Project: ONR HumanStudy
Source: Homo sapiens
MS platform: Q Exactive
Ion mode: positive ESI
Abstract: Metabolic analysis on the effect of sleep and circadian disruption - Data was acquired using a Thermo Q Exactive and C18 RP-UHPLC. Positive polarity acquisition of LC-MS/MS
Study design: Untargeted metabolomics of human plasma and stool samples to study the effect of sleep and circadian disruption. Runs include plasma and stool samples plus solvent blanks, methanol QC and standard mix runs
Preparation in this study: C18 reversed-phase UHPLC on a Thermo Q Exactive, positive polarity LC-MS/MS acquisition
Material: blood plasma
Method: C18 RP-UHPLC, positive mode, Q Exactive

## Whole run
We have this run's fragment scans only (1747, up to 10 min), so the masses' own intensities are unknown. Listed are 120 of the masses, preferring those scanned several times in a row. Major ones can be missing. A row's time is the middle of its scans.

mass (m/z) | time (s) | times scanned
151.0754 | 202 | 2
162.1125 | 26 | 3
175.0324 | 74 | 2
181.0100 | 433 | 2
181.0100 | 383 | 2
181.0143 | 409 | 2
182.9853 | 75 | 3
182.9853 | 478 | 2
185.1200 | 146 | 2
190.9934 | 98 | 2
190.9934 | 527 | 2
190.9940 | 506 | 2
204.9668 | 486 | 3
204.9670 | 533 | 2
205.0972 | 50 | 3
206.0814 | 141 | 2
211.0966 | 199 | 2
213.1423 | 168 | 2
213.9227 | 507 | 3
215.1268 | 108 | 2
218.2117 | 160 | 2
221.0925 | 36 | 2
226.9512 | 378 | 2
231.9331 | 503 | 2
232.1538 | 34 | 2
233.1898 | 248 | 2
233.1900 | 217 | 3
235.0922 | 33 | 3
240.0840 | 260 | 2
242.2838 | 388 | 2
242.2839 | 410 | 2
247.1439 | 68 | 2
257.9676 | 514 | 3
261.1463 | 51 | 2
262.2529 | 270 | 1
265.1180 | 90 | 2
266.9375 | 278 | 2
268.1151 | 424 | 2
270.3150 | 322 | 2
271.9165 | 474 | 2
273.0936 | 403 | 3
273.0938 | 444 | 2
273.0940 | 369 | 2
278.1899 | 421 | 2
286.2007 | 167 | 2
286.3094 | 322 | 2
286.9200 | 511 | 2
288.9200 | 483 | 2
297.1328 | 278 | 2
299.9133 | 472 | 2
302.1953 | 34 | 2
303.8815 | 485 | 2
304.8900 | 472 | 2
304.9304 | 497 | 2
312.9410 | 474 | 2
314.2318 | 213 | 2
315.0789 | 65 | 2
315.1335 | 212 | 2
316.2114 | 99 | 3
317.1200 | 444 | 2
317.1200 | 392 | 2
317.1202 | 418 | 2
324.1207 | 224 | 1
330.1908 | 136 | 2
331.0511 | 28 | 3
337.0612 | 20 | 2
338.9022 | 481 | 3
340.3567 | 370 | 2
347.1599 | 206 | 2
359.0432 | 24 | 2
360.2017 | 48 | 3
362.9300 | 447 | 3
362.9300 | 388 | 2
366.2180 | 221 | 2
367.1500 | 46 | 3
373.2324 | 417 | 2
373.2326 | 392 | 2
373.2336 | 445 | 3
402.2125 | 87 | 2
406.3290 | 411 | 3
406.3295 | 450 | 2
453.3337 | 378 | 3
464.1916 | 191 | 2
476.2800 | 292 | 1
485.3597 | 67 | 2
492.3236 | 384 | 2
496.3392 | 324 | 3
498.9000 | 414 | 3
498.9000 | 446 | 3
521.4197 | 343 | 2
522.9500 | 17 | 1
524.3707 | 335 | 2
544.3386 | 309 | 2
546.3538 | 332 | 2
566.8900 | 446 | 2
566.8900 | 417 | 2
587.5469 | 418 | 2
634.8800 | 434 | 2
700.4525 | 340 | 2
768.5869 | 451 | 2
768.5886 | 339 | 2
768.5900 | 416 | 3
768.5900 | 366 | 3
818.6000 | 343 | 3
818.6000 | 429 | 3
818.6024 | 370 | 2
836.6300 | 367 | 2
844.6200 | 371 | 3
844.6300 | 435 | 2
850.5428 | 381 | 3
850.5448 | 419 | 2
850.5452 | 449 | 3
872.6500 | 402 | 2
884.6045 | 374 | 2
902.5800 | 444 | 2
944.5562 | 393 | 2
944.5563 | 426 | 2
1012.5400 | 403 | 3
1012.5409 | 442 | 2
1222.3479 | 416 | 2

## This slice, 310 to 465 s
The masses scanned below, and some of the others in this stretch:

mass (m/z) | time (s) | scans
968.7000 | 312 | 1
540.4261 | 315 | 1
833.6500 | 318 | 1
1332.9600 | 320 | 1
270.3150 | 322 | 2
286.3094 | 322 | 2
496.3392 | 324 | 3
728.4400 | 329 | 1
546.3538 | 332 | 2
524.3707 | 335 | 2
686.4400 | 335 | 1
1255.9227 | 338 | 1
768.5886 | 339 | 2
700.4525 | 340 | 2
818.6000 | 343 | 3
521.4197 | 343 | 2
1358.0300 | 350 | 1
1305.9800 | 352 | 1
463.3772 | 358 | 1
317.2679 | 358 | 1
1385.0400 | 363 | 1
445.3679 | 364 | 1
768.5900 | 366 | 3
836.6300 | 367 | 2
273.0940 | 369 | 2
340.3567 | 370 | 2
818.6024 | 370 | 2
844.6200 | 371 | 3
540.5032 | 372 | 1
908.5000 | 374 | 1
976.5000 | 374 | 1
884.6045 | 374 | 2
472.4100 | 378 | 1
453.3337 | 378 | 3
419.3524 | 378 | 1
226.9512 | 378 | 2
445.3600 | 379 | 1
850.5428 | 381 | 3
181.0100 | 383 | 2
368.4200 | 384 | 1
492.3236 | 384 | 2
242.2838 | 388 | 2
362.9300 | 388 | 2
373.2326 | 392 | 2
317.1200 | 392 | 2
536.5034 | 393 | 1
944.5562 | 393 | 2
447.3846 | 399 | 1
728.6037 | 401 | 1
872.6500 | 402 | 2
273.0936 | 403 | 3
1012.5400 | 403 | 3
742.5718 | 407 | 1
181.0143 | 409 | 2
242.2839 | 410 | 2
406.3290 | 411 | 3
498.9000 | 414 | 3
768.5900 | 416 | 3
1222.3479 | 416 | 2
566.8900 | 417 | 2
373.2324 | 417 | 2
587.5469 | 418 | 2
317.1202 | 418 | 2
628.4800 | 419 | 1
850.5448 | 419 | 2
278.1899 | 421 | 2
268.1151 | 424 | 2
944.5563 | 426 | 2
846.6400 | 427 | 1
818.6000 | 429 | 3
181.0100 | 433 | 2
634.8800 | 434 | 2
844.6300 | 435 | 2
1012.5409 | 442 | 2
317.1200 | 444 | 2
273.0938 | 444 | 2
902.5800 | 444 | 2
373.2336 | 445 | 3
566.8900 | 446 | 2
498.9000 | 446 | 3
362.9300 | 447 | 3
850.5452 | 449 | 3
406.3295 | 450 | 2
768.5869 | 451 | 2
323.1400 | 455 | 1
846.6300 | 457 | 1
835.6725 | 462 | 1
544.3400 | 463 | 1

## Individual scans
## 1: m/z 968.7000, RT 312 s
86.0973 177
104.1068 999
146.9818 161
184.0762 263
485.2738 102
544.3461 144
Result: By mass alone: 104.1068 C5H14NO+, 86.0973 C5H12N+.

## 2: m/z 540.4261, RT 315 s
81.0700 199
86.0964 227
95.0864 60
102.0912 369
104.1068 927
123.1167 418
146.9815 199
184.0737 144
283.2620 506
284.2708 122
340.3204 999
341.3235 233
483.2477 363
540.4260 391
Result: Best ion formula, uncertain: C31H58NO6+.
Fragment ions: 81.0700 = C6H9+ | 86.0964 = C5H12N+ | 95.0864 = C7H11+ | 102.0912 = C5H12NO+ | 104.1068 = C5H14NO+ | 123.1167 = C9H15+ | 283.2620 = C18H35O2+ | 340.3204 = C21H42NO2+ | 540.4260 = precursor

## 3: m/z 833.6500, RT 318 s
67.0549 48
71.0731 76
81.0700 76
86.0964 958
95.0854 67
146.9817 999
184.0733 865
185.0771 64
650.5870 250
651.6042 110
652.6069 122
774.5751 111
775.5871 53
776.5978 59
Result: C47H91N2NaO6P+; most likely C47H91N2O6P as [M+Na]+. No structure assigned.
Fragment ions: 67.0549 = C5H7+ | 81.0700 = C6H9+ | 86.0964 = C5H12N+ | 95.0854 = C7H11+ | 146.9817 = C2H5NaO4P+ | 774.5751 = C44H82NNaO6P+ (loss of C3H9N) | 776.5978 = C44H84NNaO6P+ (loss of C3H7N)

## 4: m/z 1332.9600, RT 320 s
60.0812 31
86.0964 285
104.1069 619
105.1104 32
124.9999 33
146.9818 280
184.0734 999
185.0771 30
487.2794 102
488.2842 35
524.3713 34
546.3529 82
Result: By mass alone: 104.1069 C5H14NO+, 86.0964 C5H12N+.

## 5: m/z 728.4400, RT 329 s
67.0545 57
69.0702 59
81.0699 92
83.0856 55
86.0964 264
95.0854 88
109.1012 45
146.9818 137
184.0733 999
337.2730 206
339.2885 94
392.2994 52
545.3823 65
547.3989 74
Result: By mass alone: 95.0854 C7H11+, 86.0964 C5H12N+, 83.0856 C6H11+, 81.0699 C6H9+, 69.0702 C5H9+, 67.0545 C5H7+.

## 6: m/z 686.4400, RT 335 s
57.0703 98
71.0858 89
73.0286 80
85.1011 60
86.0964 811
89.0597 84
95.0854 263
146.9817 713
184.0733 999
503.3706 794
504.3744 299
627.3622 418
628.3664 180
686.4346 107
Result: Composition C34H66NNaO9P+; not identified further. Class: Glycerophospholipids.
Fragment ions: 57.0703 = C4H9+ | 71.0858 = C5H11+ | 73.0286 = C3H5O2+ | 85.1011 = C6H13+ | 86.0964 = C5H12N+ | 95.0854 = C7H11+ | 146.9817 = C2H5NaO4P+ | 627.3622 = C31H57NaO9P+ (loss of C3H9N) | 686.4346 = precursor

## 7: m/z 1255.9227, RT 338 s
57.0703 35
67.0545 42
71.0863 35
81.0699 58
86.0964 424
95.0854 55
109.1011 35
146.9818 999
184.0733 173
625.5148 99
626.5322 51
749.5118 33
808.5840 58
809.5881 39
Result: By mass alone: 95.0854 C7H11+, 86.0964 C5H12N+, 81.0699 C6H9+.

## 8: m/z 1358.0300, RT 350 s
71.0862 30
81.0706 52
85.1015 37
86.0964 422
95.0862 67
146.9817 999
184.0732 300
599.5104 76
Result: By mass alone: 95.0862 C7H11+, 86.0964 C5H12N+, 81.0706 C6H9+.

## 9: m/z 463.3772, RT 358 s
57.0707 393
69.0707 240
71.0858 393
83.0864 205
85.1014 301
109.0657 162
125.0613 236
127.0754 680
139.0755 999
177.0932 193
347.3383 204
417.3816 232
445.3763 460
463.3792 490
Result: Composition C29H51O4+; not identified further.
Structure candidates for C29H50O4 [M+H]+, most likely first: CC1=C(C)C(=O)C2(CCC(C)(O)CCCC(C)CCCC(C)CCCC(C)C)OC2(C)C1=O, p=0.13 | Alpha-Tocospiro A, CC(=O)C1(O)C(C)=C(C)C(=O)C12CCC(C)(CCCC(C)CCCC(C)CCCC(C)C)O2, p=0.13 | CC1=C(CCC(C)(O)CCCC(C)CCCC(C)CCCC(C)C)C(=O)C2(C)OC2(C)C1=O, p=0.10 | CC1=C2CCC(C)(CCCC(C)CCCC(C)CCCC(C)C)OC23OC3(C)C(C)(O)C1=O, p=0.08 | CC1=C(C)C(=O)C2(C)OC(C)(CCCC(C)CCCC(C)CCCC(C)C)CCC2(O)C1=O, p=0.07 | none of these, p=0.49
Fragment ions: 57.0707 = C4H9+ | 69.0707 = C5H9+ | 71.0858 = C5H11+ | 83.0864 = C6H11+ | 85.1014 = C6H13+ | 109.0657 = C7H9O+ | 127.0754 = C7H11O2+ | 139.0755 = C8H11O2+ | 463.3792 = precursor

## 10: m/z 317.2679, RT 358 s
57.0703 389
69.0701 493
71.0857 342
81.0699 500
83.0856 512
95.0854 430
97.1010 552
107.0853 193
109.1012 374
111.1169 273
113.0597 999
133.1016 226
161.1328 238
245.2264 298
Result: Level 3: related to FA 18:1, with +H2O2 (+34.0055 Da). So [M+H]+ of C18H36O4. Treat the relationship as a lead only.
Fragment ions: 57.0703 = C4H9+ | 69.0701 = C5H9+ | 71.0857 = C5H11+ | 81.0699 = C6H9+ | 83.0856 = C6H11+ | 95.0854 = C7H11+ | 97.1010 = C7H13+ | 107.0853 = C8H11+ | 109.1012 = C8H13+ | 111.1169 = C8H15+ | 113.0597 = C6H9O2+ | 133.1016 = C10H13+

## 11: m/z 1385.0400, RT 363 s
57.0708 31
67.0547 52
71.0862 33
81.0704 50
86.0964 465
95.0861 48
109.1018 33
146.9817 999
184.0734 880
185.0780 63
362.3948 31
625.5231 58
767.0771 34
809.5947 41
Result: By mass alone: 86.0964 C5H12N+, 81.0704 C6H9+, 67.0547 C5H7+.

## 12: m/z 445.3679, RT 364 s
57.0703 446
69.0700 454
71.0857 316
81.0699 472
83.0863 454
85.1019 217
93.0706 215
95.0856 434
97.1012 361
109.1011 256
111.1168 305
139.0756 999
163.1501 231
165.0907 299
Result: Composition C29H49O3+; not identified further.
Structure candidates for C29H48O3 [M+H]+, most likely first: CC(=CC(=O)c1c(C)c(O)c(C)c(C)c1O)CCCC(C)CCCC(C)CCCC(C)C, p=0.06 | CC(=CCC1=C(C)C(=O)C2(C)OC2(C)C1=O)CCCC(C)CCCC(C)CCCC(C)C, p=0.03 | Cc1c(C)c2c(c(C=O)c1O)CCC(C)(CCCC(C)CCCC(C)CCCC(C)C)O2, p=0.03 | Cc1cc2c(c(C)c1O)C(=O)CC(C)(CCCC(C)CCCC(C)CCCCC(C)C)O2 (in silico), p=0.03 | none of these, p=0.85
Fragment ions: 57.0703 = C4H9+ | 69.0700 = C5H9+ | 71.0857 = C5H11+ | 81.0699 = C6H9+ | 83.0863 = C6H11+ | 85.1019 = C6H13+ | 93.0706 = C7H9+ | 95.0856 = C7H11+ | 97.1012 = C7H13+ | 109.1011 = C8H13+ | 111.1168 = C8H15+ | 139.0756 = C8H11O2+ | 165.0907 = C10H13O2+

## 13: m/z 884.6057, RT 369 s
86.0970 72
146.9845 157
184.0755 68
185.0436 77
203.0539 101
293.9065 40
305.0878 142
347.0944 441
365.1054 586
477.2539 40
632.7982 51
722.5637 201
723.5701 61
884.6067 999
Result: [M+Na]+ of Hex2Cer 34:1;O2, C46H87NO13.
Fragment ions: 86.0970 = C5H12N+ | 184.0755 = C12H10NO+ | 185.0436 = C8H9O5+ | 305.0878 = C12H17O9+ | 347.0944 = C12H20NaO10+ | 723.5701 = C41H80NaO8+ (loss of C5H7NO5) | 884.6067 = precursor

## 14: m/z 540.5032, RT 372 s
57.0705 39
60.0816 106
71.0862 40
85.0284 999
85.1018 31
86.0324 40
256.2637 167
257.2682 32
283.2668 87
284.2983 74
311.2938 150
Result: Composition C33H66NO4+; not identified further. Class: Fatty Acyls.
Fragment ions: 60.0816 = C3H10N+ | 71.0862 = C5H11+ | 85.0284 = C4H5O2+ | 256.2637 = C16H34NO+ | 311.2938 = C20H39O2+

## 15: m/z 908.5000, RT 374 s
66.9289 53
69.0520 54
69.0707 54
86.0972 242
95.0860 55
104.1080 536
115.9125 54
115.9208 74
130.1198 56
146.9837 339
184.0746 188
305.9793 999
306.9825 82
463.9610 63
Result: By mass alone: 104.1080 C5H14NO+, 95.0860 C7H11+, 86.0972 C5H12N+, 69.0707 C5H9+.

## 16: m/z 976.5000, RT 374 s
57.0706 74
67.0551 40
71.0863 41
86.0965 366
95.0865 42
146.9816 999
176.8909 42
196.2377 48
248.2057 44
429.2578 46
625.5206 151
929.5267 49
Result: By mass alone: 86.0965 C5H12N+, 57.0706 C4H9+.

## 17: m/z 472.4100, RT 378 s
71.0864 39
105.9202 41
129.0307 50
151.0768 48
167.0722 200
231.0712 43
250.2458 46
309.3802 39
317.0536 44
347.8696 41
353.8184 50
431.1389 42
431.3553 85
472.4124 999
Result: Best ion formula, uncertain: C29H55NNaO2+. Another ion of the same compound would help confirm this.

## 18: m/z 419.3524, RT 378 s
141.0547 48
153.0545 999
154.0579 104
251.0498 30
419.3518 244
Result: C27H47O3+; most likely C27H46O3 as [M+H]+. No structure assigned.
Structure candidates for C27H46O3 [M+H]+, most likely first: CCCCCCCCCCCCCCCCCCCCC1=CC(=O)C=C(OC)C1=O (in silico), p=0.08 | COc1c(O)cc(O)cc1CCC(C)CCCC(C)CCCC(C)CCC=C(C)C, p=0.04 | none of these, p=0.88
Fragment ions: 141.0547 = C7H9O3+ | 153.0545 = C8H9O3+ | 419.3518 = precursor

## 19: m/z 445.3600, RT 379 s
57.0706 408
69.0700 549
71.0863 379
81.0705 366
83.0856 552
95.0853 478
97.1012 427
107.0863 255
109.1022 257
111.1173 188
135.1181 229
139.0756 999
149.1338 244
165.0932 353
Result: By mass alone: 111.1173 C8H15+, 109.1022 C8H13+, 107.0863 C8H11+, 97.1012 C7H13+, 95.0853 C7H11+, 83.0856 C6H11+, 81.0705 C6H9+, 71.0863 C5H11+, 69.0700 C5H9+, 57.0706 C4H9+.

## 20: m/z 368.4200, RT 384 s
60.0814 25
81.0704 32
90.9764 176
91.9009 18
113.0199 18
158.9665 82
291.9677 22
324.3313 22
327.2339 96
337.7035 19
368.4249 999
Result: By mass alone: 81.0704 C6H9+, 60.0814 C3H10N+.

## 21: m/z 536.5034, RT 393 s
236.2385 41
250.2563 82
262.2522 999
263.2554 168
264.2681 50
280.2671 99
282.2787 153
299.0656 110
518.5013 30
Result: C34H66NO3+; most likely C34H65NO3 as [M+H]+. No structure assigned. Class: Sphingolipids.
Fragment ions: 236.2385 = C16H30N+ | 262.2522 = C18H32N+ | 264.2681 = C18H34N+ | 282.2787 = C18H36NO+

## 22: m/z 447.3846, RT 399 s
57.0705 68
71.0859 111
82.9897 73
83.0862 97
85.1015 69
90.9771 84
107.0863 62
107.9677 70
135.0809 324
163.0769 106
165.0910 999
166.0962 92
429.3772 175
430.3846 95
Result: Best ion formula, uncertain: C29H51O3+. Another ion of the same compound would help confirm this.
Fragment ions: 57.0705 = C4H9+ | 71.0859 = C5H11+ | 83.0862 = C6H11+ | 85.1015 = C6H13+ | 107.0863 = C8H11+ | 135.0809 = C9H11O+ | 165.0910 = C10H13O2+

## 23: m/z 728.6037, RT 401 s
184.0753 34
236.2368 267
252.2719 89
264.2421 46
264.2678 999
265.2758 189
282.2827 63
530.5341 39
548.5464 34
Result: The fragments point to hexosylceramide: HexCer 18:1;O2/18:0, C42H81NO8, [M+H]+.
Fragment ions: 236.2368 = C16H30N+ | 264.2678 = C18H34N+

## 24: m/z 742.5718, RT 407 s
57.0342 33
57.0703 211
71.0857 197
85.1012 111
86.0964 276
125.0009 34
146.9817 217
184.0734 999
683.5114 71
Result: C42H81NO7P+; most likely C42H80NO7P as [M+H]+. No structure assigned. Class: Glycerophospholipids.
Fragment ions: 57.0703 = C4H9+ | 71.0857 = C5H11+ | 85.1012 = C6H13+ | 86.0964 = C5H12N+ | 184.0734 = C5H15NO4P+

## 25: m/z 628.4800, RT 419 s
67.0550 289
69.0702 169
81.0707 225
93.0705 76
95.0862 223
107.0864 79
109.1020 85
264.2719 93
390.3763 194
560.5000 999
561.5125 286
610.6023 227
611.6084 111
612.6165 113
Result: By mass alone: 109.1020 C8H13+, 107.0864 C8H11+, 95.0862 C7H11+, 93.0705 C7H9+, 81.0707 C6H9+, 69.0702 C5H9+, 67.0550 C5H7+.

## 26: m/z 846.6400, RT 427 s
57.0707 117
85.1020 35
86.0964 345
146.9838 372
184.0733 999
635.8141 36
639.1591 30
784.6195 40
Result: By mass alone: 86.0964 C5H12N+, 57.0707 C4H9+.

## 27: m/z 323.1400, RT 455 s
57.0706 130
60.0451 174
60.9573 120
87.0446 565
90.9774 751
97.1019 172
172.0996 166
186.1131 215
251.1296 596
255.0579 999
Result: By mass alone: 97.1019 C7H13+, 87.0446 C4H7O2+, 60.0451 C2H6NO+, 57.0706 C4H9+.

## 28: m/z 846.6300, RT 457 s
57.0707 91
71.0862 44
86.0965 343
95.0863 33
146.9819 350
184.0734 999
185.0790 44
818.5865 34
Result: Composition C48H90NNaO7P+; not identified further. Class: Glycerophospholipids. Another ion of the same compound would help confirm this.
Fragment ions: 57.0707 = C4H9+ | 71.0862 = C5H11+ | 86.0965 = C5H12N+ | 146.9819 = C2H5NaO4P+

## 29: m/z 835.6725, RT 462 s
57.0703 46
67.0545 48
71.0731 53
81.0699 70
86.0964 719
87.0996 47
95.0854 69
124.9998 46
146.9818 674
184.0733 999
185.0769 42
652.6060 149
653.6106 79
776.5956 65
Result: Composition C47H93N2NaO6P+; not identified further. Class: Sphingolipids.
Fragment ions: 57.0703 = C4H9+ | 67.0545 = C5H7+ | 81.0699 = C6H9+ | 86.0964 = C5H12N+ | 95.0854 = C7H11+ | 146.9818 = C2H5NaO4P+ | 776.5956 = C44H84NNaO6P+ (loss of C3H9N)

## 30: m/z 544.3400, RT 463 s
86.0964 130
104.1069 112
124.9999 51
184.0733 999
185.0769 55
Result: Likely the lipid LPC 20:4 (C28H50NO7P, [M+H]+).
Fragment ions: 86.0964 = C5H12N+ | 104.1069 = C5H14NO+ | 124.9999 = C2H6O4P+ | 184.0733 = C5H15NO4P+

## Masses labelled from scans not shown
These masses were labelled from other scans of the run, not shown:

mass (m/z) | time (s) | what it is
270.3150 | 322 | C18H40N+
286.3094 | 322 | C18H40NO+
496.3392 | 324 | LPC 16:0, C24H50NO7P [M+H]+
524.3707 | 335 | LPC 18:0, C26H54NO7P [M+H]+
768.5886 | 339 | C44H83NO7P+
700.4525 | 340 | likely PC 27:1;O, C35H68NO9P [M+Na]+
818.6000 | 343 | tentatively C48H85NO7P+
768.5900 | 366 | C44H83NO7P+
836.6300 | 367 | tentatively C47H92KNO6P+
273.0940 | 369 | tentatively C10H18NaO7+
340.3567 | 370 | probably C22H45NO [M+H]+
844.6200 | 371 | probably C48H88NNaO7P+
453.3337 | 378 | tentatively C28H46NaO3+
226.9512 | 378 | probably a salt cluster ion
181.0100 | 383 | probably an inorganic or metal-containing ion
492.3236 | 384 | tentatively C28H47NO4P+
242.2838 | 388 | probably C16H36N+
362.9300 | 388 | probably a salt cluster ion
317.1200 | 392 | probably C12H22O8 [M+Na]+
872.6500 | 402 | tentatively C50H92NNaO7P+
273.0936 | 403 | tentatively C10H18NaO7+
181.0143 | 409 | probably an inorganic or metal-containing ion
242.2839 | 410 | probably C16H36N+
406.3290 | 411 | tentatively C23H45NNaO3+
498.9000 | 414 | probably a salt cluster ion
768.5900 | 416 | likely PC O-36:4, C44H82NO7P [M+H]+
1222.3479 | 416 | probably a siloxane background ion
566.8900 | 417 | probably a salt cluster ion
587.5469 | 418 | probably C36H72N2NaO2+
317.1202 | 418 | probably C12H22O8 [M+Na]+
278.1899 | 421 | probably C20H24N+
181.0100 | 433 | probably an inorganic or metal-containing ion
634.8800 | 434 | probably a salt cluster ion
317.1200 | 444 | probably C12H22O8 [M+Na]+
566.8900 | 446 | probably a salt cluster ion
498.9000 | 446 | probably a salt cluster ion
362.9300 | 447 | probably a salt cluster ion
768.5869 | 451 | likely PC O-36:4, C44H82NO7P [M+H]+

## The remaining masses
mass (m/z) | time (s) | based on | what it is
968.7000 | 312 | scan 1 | unknown
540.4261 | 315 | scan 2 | tentatively C31H58NO6+
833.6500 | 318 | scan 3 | probably C47H91N2O6P [M+Na]+
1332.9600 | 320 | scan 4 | unknown
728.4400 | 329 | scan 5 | unknown
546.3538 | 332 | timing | probably [M+Na]+ of the molecule that gives 524.3707 (LPC 18:0)
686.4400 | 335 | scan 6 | C34H66NNaO9P+
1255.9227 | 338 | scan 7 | unknown
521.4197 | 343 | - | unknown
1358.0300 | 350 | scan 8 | unknown
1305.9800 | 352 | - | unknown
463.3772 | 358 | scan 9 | C29H51O4+
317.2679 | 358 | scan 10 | probably C18H36O4 [M+H]+
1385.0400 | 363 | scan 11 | unknown
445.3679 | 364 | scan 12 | C29H49O3+
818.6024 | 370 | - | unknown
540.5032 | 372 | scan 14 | C33H66NO4+
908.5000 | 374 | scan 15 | unknown
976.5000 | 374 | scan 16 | unknown
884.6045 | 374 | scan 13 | Hex2Cer 34:1;O2, C46H87NO13 [M+Na]+
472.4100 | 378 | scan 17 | tentatively C29H55NNaO2+
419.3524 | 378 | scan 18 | probably C27H46O3 [M+H]+
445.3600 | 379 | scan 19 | unknown
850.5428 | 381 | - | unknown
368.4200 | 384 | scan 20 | unknown
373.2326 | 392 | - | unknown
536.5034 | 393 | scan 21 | probably C34H65NO3 [M+H]+
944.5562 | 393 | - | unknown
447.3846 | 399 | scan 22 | tentatively C29H51O3+
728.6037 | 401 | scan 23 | HexCer 18:1;O2/18:0, C42H81NO8 [M+H]+
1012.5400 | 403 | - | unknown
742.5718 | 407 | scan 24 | probably C42H80NO7P [M+H]+
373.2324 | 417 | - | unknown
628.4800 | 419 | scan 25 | unknown
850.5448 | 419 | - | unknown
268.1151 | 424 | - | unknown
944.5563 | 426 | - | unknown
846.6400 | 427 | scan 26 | unknown
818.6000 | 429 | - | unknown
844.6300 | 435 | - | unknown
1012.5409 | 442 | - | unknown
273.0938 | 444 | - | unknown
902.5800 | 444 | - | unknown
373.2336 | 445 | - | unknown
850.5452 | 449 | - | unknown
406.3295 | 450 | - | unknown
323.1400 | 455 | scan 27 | unknown
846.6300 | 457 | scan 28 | probably C48H90NNaO7P+
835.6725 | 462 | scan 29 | C47H93N2NaO6P+
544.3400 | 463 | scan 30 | likely LPC 20:4, C28H50NO7P [M+H]+

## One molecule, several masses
- At 335 s, 2 masses probably come from one molecule, LPC 18:0 (C26H54NO7P): 524.3707 [M+H]+ and 546.3538 [M+Na]+.